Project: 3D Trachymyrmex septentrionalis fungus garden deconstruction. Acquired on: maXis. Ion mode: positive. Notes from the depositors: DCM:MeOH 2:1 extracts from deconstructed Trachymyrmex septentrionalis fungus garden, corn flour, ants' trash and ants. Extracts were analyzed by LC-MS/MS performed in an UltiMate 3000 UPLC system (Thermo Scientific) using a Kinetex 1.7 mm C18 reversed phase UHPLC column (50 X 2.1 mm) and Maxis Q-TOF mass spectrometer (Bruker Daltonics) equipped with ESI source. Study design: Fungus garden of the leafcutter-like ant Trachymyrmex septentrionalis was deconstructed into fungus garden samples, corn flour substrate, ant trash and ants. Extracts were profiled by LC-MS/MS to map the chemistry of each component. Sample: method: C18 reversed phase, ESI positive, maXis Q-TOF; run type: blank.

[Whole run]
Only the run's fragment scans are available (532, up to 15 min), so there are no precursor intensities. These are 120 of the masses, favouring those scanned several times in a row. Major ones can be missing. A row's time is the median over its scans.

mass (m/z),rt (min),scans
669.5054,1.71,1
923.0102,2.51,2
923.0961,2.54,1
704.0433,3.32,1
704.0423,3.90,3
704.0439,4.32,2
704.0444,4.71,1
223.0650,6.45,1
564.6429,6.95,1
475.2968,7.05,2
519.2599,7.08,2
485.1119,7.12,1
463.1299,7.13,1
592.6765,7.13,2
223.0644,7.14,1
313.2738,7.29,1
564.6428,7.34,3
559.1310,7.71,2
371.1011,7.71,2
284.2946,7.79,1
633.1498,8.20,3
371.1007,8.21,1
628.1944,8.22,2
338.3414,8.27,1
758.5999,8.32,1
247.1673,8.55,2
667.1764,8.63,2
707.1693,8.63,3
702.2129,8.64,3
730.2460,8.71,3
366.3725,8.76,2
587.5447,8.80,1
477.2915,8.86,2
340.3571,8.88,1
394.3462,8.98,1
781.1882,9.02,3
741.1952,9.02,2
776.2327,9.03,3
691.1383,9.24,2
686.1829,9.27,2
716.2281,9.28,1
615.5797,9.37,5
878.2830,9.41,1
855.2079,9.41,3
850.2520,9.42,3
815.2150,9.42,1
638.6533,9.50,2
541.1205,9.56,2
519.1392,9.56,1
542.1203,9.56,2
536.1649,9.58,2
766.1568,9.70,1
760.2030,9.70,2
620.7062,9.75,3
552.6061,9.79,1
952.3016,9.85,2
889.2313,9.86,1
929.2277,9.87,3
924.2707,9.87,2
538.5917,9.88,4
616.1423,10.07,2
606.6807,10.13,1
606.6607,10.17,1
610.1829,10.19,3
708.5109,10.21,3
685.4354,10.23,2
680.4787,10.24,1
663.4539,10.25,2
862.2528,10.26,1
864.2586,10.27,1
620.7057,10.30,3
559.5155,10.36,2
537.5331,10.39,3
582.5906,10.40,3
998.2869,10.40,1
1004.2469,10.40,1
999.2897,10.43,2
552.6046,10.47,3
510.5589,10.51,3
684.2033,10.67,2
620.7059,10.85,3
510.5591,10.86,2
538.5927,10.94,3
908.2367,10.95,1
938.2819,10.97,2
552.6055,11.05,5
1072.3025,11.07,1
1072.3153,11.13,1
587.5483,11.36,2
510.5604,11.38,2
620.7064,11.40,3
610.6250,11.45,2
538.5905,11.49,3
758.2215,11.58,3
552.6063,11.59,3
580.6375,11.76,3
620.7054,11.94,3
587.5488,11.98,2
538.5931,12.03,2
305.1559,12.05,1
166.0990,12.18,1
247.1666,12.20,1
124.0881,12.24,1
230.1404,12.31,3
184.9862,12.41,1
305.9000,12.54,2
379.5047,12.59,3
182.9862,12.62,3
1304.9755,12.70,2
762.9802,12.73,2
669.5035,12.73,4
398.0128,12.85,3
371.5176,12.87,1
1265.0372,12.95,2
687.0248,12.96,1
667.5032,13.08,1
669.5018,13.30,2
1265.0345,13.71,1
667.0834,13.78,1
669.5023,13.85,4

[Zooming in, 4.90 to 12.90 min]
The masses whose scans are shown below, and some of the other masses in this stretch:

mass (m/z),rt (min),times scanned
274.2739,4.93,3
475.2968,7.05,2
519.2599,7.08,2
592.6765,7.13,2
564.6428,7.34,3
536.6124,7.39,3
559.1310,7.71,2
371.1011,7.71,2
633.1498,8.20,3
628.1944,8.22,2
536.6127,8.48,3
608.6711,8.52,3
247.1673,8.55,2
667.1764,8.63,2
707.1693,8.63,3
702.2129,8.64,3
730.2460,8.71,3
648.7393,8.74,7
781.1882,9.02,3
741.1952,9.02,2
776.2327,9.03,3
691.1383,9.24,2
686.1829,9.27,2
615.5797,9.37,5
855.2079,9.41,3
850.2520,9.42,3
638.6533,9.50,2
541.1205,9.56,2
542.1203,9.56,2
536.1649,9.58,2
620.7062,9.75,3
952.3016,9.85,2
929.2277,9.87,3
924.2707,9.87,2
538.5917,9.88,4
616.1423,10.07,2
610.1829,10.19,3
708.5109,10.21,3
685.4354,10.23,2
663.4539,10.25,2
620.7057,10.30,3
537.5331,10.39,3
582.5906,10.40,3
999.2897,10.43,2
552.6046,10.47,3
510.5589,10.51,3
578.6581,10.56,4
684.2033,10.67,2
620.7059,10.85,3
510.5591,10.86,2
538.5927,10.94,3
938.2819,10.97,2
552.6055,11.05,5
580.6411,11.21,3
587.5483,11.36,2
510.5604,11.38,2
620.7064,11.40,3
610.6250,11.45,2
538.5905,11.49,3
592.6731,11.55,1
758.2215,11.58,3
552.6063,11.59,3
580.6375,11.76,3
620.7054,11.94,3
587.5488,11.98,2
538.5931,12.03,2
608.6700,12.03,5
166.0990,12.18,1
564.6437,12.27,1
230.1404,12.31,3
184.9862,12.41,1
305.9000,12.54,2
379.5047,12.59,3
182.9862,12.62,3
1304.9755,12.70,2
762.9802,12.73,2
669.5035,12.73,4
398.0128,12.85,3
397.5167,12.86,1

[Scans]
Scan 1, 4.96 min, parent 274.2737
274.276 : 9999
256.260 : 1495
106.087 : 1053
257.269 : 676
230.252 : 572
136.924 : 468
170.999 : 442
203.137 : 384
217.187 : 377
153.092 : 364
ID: Ion C16H36NO2+, likely [M+H]+ of C16H35NO2; structure open.

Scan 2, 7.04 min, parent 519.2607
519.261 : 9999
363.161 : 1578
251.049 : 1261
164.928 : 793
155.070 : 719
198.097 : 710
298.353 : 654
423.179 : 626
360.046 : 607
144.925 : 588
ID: [M+Na]+ of C24H40N4O5S; best candidate, uncertain: Cc1c(C)c(S(=O)(=O)NC(N)=NCCCC(N)C(=O)OC(C)(C)C)c(C)c2c1OC(C)(C)CC2. Another ion of the same compound would help confirm this. Estimated probability 0.50.
Peaks:
155.070: C8H11O3+
363.161: C18H28NaO4S+ (C6H12N4O lost)
423.179: C18H30N3NaO5S+•
519.261: C24H40N4NaO5S+ (precursor)

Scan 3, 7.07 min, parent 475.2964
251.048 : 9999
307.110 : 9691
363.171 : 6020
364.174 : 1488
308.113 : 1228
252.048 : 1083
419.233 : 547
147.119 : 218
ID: Ion C28H44O4P+, likely [M+H]+ of C28H43O4P; structure open. Estimated probability 0.90. Likely class: Organic phosphoric acids and derivatives.
Peaks:
251.048: C12H12O4P+
307.110: C16H20O4P+ (C12H24 lost)
363.171: C20H28O4P+ (C8H16 lost)

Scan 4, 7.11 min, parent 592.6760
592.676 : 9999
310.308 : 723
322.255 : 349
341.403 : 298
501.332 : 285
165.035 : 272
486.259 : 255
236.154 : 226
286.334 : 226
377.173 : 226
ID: Ion formula probably C41H86N+. This scan alone may not settle the call.

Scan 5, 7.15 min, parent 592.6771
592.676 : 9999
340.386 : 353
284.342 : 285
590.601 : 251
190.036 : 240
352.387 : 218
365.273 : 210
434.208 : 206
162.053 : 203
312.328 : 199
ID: Ion formula probably C41H86N+. This scan alone may not settle the call.

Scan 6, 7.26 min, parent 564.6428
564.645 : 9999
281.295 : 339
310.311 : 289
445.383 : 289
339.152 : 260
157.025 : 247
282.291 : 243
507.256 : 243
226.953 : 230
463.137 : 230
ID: Ion formula probably C39H82N+. This scan alone may not settle the call.

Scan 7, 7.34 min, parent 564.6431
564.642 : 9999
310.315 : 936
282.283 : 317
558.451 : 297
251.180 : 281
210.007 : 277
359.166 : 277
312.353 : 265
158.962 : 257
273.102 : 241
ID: Ion formula probably C39H82N+. This scan alone may not settle the call.

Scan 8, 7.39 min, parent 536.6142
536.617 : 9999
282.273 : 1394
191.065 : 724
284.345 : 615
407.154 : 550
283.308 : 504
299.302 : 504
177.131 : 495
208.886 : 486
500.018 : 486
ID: Ion formula probably C37H78N+. This scan alone may not settle the call.

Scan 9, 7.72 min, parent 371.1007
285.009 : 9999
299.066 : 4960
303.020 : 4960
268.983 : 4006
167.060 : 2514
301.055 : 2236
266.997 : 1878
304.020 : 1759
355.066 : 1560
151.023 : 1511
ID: Reads as siloxane background ion. Estimated probability 0.95.

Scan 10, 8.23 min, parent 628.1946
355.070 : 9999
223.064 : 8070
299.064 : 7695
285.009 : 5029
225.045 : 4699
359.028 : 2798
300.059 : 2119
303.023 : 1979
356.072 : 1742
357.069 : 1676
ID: Reads as siloxane background ion. Estimated probability 0.95.

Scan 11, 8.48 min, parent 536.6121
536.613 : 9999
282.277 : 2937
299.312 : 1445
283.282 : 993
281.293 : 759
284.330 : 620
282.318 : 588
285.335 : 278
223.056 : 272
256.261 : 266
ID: Ion formula probably C37H78N+. This scan alone may not settle the call.

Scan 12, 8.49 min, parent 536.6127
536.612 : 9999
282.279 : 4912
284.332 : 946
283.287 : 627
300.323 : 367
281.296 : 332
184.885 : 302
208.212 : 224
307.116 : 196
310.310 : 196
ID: Ion formula probably C37H78N+.

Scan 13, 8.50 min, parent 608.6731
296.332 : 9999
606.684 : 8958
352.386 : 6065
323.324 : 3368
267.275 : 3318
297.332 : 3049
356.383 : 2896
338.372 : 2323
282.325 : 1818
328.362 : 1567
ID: Ion formula probably C41H86NO+. This scan alone may not settle the call.

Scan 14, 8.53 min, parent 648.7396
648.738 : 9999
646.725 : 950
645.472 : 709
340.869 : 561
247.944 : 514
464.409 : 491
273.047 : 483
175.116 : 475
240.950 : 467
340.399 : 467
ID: Ion formula probably C45H94N+. This scan alone may not settle the call.

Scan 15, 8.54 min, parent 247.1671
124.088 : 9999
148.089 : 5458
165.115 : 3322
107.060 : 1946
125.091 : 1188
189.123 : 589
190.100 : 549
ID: Ion formula probably C12H19N6+. Estimated probability 0.74.
Peaks:
107.060: C6H7N2+ (C6H12N4 lost)
124.088: C6H10N3+ (C6H9N3 lost)
165.115: C8H13N4+ (C4H6N2 lost)

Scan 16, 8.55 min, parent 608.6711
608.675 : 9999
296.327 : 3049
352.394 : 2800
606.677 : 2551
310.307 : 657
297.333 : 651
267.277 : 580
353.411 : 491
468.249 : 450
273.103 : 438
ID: Ion formula probably C41H86NO+. This scan alone may not settle the call.

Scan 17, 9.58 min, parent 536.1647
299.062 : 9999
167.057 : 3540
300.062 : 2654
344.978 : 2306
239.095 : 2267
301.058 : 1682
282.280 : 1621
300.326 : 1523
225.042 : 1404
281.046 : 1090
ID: Reads as siloxane background ion. Estimated probability 0.95.

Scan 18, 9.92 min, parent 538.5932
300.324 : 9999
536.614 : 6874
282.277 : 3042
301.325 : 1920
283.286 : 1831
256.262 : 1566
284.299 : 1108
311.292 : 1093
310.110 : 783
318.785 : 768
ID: Composition C36H76NO+; not identified further. This scan alone may not settle the call.

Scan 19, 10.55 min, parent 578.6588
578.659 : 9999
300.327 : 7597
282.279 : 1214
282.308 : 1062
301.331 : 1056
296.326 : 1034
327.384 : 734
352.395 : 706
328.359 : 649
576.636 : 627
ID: Ion formula probably C40H84N+. Much of the strong signal is not assigned to this ion.

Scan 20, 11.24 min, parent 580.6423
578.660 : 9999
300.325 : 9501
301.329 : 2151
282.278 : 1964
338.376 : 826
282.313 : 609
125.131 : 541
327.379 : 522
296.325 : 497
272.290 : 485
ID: Ion formula probably C39H82NO+. This scan alone may not settle the call.

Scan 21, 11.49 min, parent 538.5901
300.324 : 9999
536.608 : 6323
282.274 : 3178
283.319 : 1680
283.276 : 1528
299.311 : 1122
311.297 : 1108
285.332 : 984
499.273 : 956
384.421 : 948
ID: Ion formula probably C36H76NO+. This scan alone may not settle the call. Much of the strong signal is not assigned to this ion.

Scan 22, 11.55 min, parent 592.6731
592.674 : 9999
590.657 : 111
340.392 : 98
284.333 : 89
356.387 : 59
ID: Composition C41H86N+; not identified further. This scan alone may not settle the call.

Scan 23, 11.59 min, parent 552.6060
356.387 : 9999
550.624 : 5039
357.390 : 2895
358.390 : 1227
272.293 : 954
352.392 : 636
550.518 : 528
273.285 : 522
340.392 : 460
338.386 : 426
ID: Composition C37H78NO+; not identified further. This scan alone may not settle the call.

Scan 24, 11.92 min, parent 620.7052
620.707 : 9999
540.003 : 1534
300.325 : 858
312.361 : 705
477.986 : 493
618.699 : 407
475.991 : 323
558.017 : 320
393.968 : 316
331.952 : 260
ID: Reads as inorganic or metal-containing ion. This scan alone may not settle the call. Estimated probability 0.78.

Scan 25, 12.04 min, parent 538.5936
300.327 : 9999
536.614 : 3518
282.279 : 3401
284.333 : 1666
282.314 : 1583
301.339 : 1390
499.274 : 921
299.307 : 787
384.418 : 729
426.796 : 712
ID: Ion formula probably C36H76NO+. Estimated probability 0.60.
Peaks:
284.333: C19H42N+
300.327: C19H42NO+

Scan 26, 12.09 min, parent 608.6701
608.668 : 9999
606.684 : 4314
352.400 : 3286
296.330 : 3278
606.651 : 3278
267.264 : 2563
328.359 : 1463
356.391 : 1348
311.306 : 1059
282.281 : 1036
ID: Ion formula probably C41H86NO+.

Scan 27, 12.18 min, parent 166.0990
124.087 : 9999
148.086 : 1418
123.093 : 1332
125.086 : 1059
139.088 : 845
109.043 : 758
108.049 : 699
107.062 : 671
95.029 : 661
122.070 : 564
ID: Mass differences fit HNCO to 123.093. Fragments with one fitting formula: 124.087 C6H10N3+, 123.093 C7H11N2+.

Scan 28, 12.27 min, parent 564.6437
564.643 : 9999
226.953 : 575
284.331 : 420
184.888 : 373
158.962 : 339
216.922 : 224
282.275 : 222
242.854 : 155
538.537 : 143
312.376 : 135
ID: Ion formula probably C39H82N+.

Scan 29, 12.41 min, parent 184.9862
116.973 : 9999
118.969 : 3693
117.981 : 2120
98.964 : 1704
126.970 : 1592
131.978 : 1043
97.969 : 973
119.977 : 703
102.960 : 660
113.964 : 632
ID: Reads as inorganic or metal-containing ion. Estimated probability 0.80.

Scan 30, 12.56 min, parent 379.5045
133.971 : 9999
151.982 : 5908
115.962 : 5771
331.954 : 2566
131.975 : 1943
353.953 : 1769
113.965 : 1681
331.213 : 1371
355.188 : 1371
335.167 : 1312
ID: Reads as inorganic or metal-containing ion. This scan alone may not settle the call. Estimated probability 0.73.

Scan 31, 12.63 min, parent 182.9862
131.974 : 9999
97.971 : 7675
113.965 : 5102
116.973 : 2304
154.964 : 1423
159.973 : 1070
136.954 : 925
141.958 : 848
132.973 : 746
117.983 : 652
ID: Reads as inorganic or metal-containing ion. Estimated probability 0.80.

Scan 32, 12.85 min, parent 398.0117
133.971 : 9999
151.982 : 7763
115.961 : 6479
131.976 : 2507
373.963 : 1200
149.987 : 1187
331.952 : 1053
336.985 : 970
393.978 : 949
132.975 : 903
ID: Reads as inorganic or metal-containing ion. Estimated probability 0.80.

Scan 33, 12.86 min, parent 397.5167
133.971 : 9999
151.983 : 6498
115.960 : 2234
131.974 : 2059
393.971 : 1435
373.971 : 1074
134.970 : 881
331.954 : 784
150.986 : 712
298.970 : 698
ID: Reads as inorganic or metal-containing ion. Estimated probability 0.80.

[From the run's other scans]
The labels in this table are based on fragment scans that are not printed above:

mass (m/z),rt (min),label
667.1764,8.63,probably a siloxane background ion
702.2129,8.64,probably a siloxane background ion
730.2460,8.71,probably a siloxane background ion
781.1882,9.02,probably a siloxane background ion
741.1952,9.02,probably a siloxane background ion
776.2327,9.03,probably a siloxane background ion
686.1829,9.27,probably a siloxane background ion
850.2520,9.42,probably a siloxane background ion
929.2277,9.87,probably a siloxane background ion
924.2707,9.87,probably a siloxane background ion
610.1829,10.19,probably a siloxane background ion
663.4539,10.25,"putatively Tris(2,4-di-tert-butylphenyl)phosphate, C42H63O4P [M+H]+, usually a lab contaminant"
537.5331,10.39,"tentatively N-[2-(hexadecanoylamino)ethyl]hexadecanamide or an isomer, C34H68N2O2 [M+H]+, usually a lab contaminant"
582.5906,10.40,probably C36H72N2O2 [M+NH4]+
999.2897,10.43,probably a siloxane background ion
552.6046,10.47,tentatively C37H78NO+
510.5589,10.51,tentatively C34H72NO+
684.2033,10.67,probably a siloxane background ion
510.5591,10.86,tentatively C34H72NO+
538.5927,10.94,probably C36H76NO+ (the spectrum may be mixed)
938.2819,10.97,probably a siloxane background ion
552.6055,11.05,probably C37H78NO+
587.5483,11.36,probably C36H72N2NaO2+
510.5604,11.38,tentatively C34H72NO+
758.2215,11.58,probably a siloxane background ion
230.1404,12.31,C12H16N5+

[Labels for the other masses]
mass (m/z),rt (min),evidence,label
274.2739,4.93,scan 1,probably C16H35NO2 [M+H]+
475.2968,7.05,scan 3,probably C28H43O4P [M+H]+
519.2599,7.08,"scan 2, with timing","tentatively Cc1c(C)c(S(=O)(=O)NC(N)=NCCCC(N)C(=O)OC(C)(C)C)c(C)c2c1OC(C)(C)CC2, C24H40N4O5S [M+Na]+, though it may just be [M+2Na-H]+ of the molecule that gives 475.2968 (C28H43O4P)"
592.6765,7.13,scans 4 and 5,tentatively C41H86N+
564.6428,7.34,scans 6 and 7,tentatively C39H82N+
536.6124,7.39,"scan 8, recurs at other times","tentatively C37H78N+ (perhaps background, or a peak's tail)"
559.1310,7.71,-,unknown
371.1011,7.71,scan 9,probably a siloxane background ion
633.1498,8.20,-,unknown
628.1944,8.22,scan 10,probably a siloxane background ion
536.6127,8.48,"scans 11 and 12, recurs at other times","tentatively C37H78N+ (perhaps background, or a peak's tail)"
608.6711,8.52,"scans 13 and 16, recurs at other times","tentatively C41H86NO+ (perhaps background, or a peak's tail)"
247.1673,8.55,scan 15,tentatively C12H19N6+
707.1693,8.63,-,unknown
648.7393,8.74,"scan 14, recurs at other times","tentatively C45H94N+ (perhaps background, or a peak's tail)"
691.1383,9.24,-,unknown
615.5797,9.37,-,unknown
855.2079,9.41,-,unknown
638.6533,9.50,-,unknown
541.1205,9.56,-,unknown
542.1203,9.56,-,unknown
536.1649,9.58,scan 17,probably a siloxane background ion
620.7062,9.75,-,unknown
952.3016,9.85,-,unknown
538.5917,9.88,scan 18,probably C36H76NO+
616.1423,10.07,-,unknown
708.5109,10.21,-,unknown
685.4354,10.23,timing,"probably [M+Na]+ of the molecule that gives 663.4539 (putatively Tris(2,4-di-tert-butylphenyl)phosphate), usually a lab contaminant"
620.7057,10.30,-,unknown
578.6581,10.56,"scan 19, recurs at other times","tentatively C40H84N+ (the spectrum may be mixed) (perhaps background, or a peak's tail)"
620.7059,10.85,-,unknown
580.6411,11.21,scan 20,tentatively C39H82NO+
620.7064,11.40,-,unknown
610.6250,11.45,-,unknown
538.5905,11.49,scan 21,tentatively C36H76NO+ (the spectrum may be mixed)
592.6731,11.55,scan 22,probably C41H86N+
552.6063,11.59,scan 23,probably C37H78NO+
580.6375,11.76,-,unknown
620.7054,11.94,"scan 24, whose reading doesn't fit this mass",unknown
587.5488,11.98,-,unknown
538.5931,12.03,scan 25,tentatively C36H76NO+
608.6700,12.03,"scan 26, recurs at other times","tentatively C41H86NO+ (perhaps background, or a peak's tail)"
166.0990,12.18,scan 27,unknown
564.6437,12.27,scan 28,tentatively C39H82N+
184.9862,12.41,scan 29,probably an inorganic or metal-containing ion
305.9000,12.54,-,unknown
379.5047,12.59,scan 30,probably an inorganic or metal-containing ion
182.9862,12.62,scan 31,probably an inorganic or metal-containing ion
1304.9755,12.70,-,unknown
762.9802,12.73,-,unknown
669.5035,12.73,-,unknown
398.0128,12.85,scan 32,probably an inorganic or metal-containing ion
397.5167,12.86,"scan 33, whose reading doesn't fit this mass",unknown

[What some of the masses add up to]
- At 10.25 min, 2 masses probably come from one molecule, putatively Tris(2,4-di-tert-butylphenyl)phosphate (C42H63O4P), usually a lab contaminant: 663.4539 [M+H]+ and 685.4354 [M+Na]+.